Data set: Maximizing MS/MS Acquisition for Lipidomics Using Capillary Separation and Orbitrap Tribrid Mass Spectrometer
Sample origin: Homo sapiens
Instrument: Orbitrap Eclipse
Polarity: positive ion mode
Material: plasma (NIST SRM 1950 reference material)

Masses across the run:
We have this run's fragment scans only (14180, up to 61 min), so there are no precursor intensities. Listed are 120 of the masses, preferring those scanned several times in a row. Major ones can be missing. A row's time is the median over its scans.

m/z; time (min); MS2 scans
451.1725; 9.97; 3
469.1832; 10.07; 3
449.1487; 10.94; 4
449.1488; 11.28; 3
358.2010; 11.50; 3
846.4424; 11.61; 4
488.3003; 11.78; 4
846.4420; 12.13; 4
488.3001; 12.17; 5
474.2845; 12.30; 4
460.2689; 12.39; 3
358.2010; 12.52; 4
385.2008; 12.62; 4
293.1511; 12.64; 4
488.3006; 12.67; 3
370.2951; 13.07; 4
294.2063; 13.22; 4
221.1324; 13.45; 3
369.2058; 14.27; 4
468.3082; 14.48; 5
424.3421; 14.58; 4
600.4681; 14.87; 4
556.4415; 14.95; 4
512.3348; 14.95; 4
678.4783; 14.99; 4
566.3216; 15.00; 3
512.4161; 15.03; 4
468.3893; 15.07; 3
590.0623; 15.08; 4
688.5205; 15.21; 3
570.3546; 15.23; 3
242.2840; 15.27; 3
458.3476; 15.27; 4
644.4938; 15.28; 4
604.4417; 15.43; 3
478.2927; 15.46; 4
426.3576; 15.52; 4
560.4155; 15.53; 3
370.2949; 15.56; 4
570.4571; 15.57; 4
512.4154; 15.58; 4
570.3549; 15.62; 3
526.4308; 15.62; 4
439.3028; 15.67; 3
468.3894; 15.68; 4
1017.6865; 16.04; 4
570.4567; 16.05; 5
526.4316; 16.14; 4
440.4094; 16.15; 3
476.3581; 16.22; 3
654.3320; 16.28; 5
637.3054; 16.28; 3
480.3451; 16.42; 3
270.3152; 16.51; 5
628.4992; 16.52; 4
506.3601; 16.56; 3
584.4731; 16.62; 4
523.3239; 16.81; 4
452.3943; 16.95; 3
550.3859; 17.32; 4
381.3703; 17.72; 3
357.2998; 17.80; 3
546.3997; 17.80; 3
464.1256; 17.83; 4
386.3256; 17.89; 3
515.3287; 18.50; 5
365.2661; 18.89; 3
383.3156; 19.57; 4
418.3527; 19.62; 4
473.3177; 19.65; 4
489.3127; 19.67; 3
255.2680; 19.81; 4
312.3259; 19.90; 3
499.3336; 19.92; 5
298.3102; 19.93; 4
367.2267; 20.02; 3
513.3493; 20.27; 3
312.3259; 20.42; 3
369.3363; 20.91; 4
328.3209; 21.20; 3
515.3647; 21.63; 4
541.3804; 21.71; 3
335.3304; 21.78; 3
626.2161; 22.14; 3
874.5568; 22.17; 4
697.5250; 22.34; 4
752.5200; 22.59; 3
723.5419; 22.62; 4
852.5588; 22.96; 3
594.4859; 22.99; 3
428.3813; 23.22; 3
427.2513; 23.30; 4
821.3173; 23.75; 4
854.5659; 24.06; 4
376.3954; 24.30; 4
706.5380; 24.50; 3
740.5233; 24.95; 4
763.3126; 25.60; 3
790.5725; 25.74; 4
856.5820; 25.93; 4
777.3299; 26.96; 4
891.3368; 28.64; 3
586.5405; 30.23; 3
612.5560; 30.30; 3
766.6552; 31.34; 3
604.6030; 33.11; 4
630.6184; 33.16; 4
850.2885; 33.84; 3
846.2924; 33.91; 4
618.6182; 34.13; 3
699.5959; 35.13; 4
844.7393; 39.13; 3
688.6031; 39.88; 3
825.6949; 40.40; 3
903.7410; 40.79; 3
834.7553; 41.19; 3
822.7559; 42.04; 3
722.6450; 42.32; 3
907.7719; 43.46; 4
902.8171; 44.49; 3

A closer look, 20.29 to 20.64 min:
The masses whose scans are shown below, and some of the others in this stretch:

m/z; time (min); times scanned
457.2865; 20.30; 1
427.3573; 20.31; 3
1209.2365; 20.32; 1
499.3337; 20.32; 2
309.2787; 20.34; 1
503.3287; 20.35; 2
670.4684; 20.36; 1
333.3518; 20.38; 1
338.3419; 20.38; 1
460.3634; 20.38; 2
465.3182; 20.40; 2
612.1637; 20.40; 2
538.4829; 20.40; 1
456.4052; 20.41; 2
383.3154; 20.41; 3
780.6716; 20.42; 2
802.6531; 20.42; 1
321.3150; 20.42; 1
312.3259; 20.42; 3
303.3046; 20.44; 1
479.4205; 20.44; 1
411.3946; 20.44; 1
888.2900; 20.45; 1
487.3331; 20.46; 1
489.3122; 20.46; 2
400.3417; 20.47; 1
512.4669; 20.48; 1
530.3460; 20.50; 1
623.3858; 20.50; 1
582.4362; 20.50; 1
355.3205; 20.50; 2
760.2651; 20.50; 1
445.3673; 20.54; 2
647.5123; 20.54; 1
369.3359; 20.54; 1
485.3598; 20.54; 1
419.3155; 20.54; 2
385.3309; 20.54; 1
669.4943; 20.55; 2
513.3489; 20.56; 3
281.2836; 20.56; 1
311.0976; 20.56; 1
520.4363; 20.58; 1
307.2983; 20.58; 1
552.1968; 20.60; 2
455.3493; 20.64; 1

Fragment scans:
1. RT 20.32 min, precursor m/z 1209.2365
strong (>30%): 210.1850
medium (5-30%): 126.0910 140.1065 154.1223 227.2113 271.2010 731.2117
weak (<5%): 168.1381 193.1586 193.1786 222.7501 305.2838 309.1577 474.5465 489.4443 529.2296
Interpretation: Fragments with one fitting formula: 154.1223 C9H16NO+, 140.1065 C8H14NO+, 126.0910 C7H12NO+.

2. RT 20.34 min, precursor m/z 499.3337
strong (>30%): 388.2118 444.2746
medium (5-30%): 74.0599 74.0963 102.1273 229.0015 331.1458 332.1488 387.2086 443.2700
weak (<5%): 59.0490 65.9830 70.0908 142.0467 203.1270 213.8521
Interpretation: Mass differences fit C4H8 to 443.2700. Fragments with one fitting formula: 102.1273 C6H16N+, 74.0963 C4H12N+, 74.0599 C3H8NO+.

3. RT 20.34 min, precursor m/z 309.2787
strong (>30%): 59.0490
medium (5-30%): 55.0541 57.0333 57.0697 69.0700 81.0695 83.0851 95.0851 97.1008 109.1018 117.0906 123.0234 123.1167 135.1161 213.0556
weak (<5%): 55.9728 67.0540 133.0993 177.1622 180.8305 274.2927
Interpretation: The ion is C20H37O2+. Confidence 0.99.
Peak formulas, by exact mass:
- 55.0541 = C4H7+
- 57.0333 = C3H5O+
- 57.0697 = C4H9+
- 59.0490 = C3H7O+
- 67.0540 = C5H7+
- 69.0700 = C5H9+
- 81.0695 = C6H9+
- 83.0851 = C6H11+
- 95.0851 = C7H11+
- 97.1008 = C7H13+
- 109.1018 = C8H13+
- 117.0906 = C6H13O2+ (loss of C14H24)
- 123.1167 = C9H15+ (loss of C11H22O2)
- 135.1161 = C10H15+ (loss of C10H22O2)

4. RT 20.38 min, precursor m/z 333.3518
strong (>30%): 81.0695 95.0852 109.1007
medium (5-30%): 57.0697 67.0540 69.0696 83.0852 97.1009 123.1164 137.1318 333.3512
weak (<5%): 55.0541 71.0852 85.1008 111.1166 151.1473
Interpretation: The ion is C24H45+. Confidence 0.94.
Peak formulas, by exact mass:
- 55.0541 = C4H7+
- 57.0697 = C4H9+
- 67.0540 = C5H7+
- 69.0696 = C5H9+
- 71.0852 = C5H11+
- 81.0695 = C6H9+
- 83.0852 = C6H11+
- 95.0852 = C7H11+
- 97.1009 = C7H13+
- 109.1007 = C8H13+
- 123.1164 = C9H15+
- 137.1318 = C10H17+ (loss of C14H28)
- 333.3512 = precursor

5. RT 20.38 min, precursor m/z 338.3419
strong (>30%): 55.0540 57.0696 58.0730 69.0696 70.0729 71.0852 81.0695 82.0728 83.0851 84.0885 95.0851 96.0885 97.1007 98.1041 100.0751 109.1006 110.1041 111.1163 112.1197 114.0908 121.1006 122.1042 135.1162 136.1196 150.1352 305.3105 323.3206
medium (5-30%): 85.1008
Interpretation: The ion is C22H44NO+. Possibly formed in the source. Confidence 0.99.
Peak formulas, by exact mass:
- 55.0540 = C4H7+
- 57.0696 = C4H9+
- 69.0696 = C5H9+
- 71.0852 = C5H11+
- 81.0695 = C6H9+
- 83.0851 = C6H11+
- 85.1008 = C6H13+
- 95.0851 = C7H11+
- 97.1007 = C7H13+
- 100.0751 = C5H10NO+
- 109.1006 = C8H13+
- 111.1163 = C8H15+
- 114.0908 = C6H12NO+
- 121.1006 = C9H13+
- 135.1162 = C10H15+

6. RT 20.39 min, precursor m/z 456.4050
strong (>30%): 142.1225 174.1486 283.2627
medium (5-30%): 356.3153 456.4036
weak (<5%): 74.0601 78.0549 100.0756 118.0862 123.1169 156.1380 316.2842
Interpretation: Ion formula probably C27H54NO4+. Confidence 0.62.
Peak formulas, by exact mass:
- 78.0549 = C2H8NO2+
- 100.0756 = C5H10NO+
- 118.0862 = C5H12NO2+
- 142.1225 = C8H16NO+
- 174.1486 = C9H20NO2+
- 283.2627 = C18H35O2+ (loss of C9H19NO2)
- 356.3153 = C21H42NO3+ (loss of C6H12O)
- 456.4036 = precursor

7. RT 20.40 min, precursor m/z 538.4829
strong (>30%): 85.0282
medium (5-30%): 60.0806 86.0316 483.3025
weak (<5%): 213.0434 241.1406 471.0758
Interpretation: The ion is C33H64NO4+. Confidence 0.99. Class: Fatty Acyls.
Peak formulas, by exact mass:
- 60.0806 = C3H10N+
- 85.0282 = C4H5O2+

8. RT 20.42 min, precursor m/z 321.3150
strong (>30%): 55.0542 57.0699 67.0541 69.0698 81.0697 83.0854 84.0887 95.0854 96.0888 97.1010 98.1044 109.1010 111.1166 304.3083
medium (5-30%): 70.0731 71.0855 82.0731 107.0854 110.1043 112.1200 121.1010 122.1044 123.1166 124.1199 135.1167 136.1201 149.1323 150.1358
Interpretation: The ion is C22H41O+. Confidence 1.00. Class: Fatty Acyls. Possibly formed in the source.
Peak formulas, by exact mass:
- 55.0542 = C4H7+
- 57.0699 = C4H9+
- 67.0541 = C5H7+
- 69.0698 = C5H9+
- 71.0855 = C5H11+
- 81.0697 = C6H9+
- 83.0854 = C6H11+
- 95.0854 = C7H11+
- 97.1010 = C7H13+
- 107.0854 = C8H11+
- 109.1010 = C8H13+
- 111.1166 = C8H15+
- 121.1010 = C9H13+
- 123.1166 = C9H15+ (loss of C13H26O)
- 135.1167 = C10H15+ (loss of C12H26O)
- 149.1323 = C11H17+ (loss of C11H24O)

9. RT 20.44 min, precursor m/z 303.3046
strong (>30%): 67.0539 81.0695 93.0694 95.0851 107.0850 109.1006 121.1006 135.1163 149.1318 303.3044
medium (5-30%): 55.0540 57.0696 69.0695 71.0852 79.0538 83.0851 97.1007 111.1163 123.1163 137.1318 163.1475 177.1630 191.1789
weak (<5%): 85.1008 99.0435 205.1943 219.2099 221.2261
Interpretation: The ion is C22H39+. Confidence 0.98.
Peak formulas, by exact mass:
- 55.0540 = C4H7+
- 57.0696 = C4H9+
- 67.0539 = C5H7+
- 69.0695 = C5H9+
- 71.0852 = C5H11+
- 79.0538 = C6H7+
- 81.0695 = C6H9+
- 83.0851 = C6H11+
- 85.1008 = C6H13+
- 93.0694 = C7H9+
- 95.0851 = C7H11+
- 97.1007 = C7H13+
- 107.0850 = C8H11+ (loss of C14H28)
- 109.1006 = C8H13+ (loss of C14H26)
- 111.1163 = C8H15+ (loss of C14H24)
- 121.1006 = C9H13+ (loss of C13H26)
- 123.1163 = C9H15+ (loss of C13H24)
- 135.1163 = C10H15+ (loss of C12H24)
- 137.1318 = C10H17+ (loss of C12H22)
- 149.1318 = C11H17+ (loss of C11H22)
- 163.1475 = C12H19+ (loss of C10H20)
- 177.1630 = C13H21+ (loss of C9H18)
- 191.1789 = C14H23+ (loss of C8H16)
- 205.1943 = C15H25+ (loss of C7H14)
- 219.2099 = C16H27+ (loss of C6H12)
- 221.2261 = C16H29+ (loss of C6H10)
- 303.3044 = precursor

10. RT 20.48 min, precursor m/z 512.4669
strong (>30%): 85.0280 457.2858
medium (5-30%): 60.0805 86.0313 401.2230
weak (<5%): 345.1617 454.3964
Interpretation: Fragments with one fitting formula: 85.0280 C4H5O2+, 60.0805 C3H10N+. Often a marker: 85.0280 (the acylcarnitine marker); isomers are possible.

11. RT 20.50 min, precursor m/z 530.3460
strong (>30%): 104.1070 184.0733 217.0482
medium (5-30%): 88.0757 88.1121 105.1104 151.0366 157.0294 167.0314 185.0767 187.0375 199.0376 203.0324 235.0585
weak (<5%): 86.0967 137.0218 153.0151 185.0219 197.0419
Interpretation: Fragments with one fitting formula: 104.1070 C5H14NO+, 88.1121 C5H14N+, 88.0757 C4H10NO+. Often a marker: 104.1070 (choline); isomers are possible.

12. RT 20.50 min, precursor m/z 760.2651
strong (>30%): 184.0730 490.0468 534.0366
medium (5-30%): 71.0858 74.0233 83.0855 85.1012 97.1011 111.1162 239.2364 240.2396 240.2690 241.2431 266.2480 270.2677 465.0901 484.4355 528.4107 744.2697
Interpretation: Fragments with one fitting formula: 111.1162 C8H15+, 97.1011 C7H13+, 85.1012 C6H13+, 83.0855 C6H11+, 74.0233 C2H4NO2+, 71.0858 C5H11+.

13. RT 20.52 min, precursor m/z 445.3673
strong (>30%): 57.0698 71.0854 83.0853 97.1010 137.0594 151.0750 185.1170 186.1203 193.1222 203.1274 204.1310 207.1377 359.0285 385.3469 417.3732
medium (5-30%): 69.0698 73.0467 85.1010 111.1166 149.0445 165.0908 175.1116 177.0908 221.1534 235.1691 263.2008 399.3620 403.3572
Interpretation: The ion is C29H49O3+. Confidence 0.92.
Peak formulas, by exact mass:
- 57.0698 = C4H9+
- 69.0698 = C5H9+
- 71.0854 = C5H11+
- 83.0853 = C6H11+
- 85.1010 = C6H13+
- 97.1010 = C7H13+
- 111.1166 = C8H15+
- 137.0594 = C8H9O2+
- 151.0750 = C9H11O2+
- 165.0908 = C10H13O2+
- 175.1116 = C12H15O+
- 177.0908 = C11H13O2+
- 185.1170 = C10H17O3+
- 193.1222 = C12H17O2+
- 207.1377 = C13H19O2+
- 221.1534 = C14H21O2+
- 235.1691 = C15H23O2+
- 399.3620 = C28H47O+ (loss of CH2O2)
- 403.3572 = C27H47O2+ (loss of C2H2O)
Possible structures for C29H48O3 [M+H]+ (probability):
- CC(=O)Oc1cc(C)c2c(c1)CCC(C)(CCCC(C)CCCC(C)CCCC(C)C)O2 0.12
- Cc1c(C)c2c(c(C=O)c1O)CCC(C)(CCCC(C)CCCC(C)CCCC(C)C)O2 0.08
- none of these 0.80

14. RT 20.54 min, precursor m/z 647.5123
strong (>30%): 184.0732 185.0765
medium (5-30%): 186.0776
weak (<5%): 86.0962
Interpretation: [M+H]+ of SM 30:1;O2, C35H71N2O6P (rule-based lipid annotation). Only the total of carbons and double bonds is known.
Peak formulas, by exact mass:
- 184.0732 = C5H15NO4P+

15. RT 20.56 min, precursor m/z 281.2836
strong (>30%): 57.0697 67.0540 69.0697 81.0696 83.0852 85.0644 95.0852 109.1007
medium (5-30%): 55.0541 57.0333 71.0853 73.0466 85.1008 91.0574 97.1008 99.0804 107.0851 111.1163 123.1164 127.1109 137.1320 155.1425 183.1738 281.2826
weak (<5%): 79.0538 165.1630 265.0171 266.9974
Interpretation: The ion is C19H37O+. Confidence 1.00.
Peak formulas, by exact mass:
- 55.0541 = C4H7+
- 57.0333 = C3H5O+
- 57.0697 = C4H9+
- 67.0540 = C5H7+
- 69.0697 = C5H9+
- 71.0853 = C5H11+
- 79.0538 = C6H7+
- 81.0696 = C6H9+
- 83.0852 = C6H11+ (loss of C13H26O)
- 85.0644 = C5H9O+ (loss of C14H28)
- 85.1008 = C6H13+ (loss of C13H24O)
- 95.0852 = C7H11+ (loss of C12H26O)
- 97.1008 = C7H13+ (loss of C12H24O)
- 99.0804 = C6H11O+ (loss of C13H26)
- 107.0851 = C8H11+
- 109.1007 = C8H13+ (loss of C11H24O)
- 111.1163 = C8H15+ (loss of C11H22O)
- 123.1164 = C9H15+ (loss of C10H22O)
- 127.1109 = C8H15O+ (loss of C11H22)
- 137.1320 = C10H17+ (loss of C9H20O)
- 155.1425 = C10H19O+ (loss of C9H18)
- 165.1630 = C12H21+ (loss of C7H16O)
- 183.1738 = C12H23O+ (loss of C7H14)

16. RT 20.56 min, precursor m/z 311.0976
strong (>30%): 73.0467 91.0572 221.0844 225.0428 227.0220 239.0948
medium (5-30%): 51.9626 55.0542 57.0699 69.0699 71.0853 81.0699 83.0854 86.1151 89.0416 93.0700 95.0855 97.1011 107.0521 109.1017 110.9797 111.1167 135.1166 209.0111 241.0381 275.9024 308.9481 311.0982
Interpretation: Fragments with one fitting formula: 97.1011 C7H13+, 95.0855 C7H11+, 93.0700 C7H9+, 83.0854 C6H11+, 81.0699 C6H9+, 71.0853 C5H11+, 69.0699 C5H9+, 57.0699 C4H9+, 55.0542 C4H7+.

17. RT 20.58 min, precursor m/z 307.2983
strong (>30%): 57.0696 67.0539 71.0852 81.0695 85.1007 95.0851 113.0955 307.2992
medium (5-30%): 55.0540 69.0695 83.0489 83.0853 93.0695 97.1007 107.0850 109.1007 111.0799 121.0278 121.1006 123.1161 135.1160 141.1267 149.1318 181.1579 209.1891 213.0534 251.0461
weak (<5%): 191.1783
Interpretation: The ion is C21H39O+. Confidence 0.99.
Peak formulas, by exact mass:
- 55.0540 = C4H7+
- 57.0696 = C4H9+
- 67.0539 = C5H7+
- 69.0695 = C5H9+
- 71.0852 = C5H11+
- 81.0695 = C6H9+
- 83.0489 = C5H7O+
- 83.0853 = C6H11+
- 85.1007 = C6H13+
- 93.0695 = C7H9+
- 95.0851 = C7H11+
- 97.1007 = C7H13+
- 107.0850 = C8H11+
- 109.1007 = C8H13+ (loss of C13H26O)
- 111.0799 = C7H11O+ (loss of C14H28)
- 113.0955 = C7H13O+ (loss of C14H26)
- 121.1006 = C9H13+ (loss of C12H26O)
- 123.1161 = C9H15+ (loss of C12H24O)
- 135.1160 = C10H15+ (loss of C11H24O)
- 141.1267 = C9H17O+ (loss of C12H22)
- 149.1318 = C11H17+ (loss of C10H22O)
- 181.1579 = C12H21O+ (loss of C9H18)
- 191.1783 = C14H23+ (loss of C7H16O)
- 209.1891 = C14H25O+ (loss of C7H14)
- 307.2992 = precursor

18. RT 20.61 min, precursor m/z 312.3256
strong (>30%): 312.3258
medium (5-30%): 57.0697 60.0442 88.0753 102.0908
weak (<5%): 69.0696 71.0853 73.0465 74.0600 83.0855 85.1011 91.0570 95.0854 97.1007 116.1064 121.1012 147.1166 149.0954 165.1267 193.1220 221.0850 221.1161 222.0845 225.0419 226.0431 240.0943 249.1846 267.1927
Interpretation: Likely formula C20H41NO ([M+H]+, ion C20H42NO+). Confidence 0.97.
Peak formulas, by exact mass:
- 57.0697 = C4H9+
- 60.0442 = C2H6NO+
- 69.0696 = C5H9+
- 71.0853 = C5H11+
- 74.0600 = C3H8NO+
- 83.0855 = C6H11+
- 85.1011 = C6H13+
- 88.0753 = C4H10NO+
- 95.0854 = C7H11+
- 97.1007 = C7H13+
- 102.0908 = C5H12NO+
- 116.1064 = C6H14NO+ (loss of C14H28)
- 121.1012 = C9H13+
- 312.3258 = precursor

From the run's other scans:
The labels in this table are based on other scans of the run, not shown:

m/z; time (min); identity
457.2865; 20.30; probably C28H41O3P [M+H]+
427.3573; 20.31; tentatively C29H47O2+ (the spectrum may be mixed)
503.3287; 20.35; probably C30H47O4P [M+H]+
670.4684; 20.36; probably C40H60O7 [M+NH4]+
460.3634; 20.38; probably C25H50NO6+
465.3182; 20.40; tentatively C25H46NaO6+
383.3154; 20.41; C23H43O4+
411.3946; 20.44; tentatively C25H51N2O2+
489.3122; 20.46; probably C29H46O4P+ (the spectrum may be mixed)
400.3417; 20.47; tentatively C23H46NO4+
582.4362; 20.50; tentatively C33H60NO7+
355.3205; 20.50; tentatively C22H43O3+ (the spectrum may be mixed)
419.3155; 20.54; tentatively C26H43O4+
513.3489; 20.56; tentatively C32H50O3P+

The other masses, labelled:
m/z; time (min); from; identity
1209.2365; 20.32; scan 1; unknown
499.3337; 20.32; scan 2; unknown
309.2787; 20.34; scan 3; C20H37O2+
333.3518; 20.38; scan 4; C24H45+
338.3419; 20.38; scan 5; C22H44NO+
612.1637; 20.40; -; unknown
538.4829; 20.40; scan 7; C33H64NO4+
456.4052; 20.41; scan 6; tentatively C27H54NO4+
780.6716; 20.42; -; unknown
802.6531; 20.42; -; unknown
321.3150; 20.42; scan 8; C22H41O+
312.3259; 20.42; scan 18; probably C20H41NO [M+H]+
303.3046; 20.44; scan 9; C22H39+
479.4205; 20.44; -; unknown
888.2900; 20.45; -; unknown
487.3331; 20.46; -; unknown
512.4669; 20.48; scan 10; unknown
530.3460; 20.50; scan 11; unknown
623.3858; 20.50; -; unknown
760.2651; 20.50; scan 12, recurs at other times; unknown (perhaps background, or a peak's tail)
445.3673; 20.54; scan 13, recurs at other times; C29H49O3+ (perhaps background, or a peak's tail)
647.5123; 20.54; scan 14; SM 30:1;O2, C35H71N2O6P [M+H]+
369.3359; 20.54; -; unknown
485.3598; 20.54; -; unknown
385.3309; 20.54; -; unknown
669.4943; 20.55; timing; probably [M+Na]+ of the molecule that gives 647.5123 (SM 30:1;O2)
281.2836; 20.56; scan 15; C19H37O+
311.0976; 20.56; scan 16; unknown
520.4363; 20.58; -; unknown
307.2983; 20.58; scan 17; C21H39O+
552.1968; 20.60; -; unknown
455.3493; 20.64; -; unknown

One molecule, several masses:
- At 20.54 min, 2 masses probably come from one molecule, SM 30:1;O2 (C35H71N2O6P): 647.5123 [M+H]+ and 669.4943 [M+Na]+.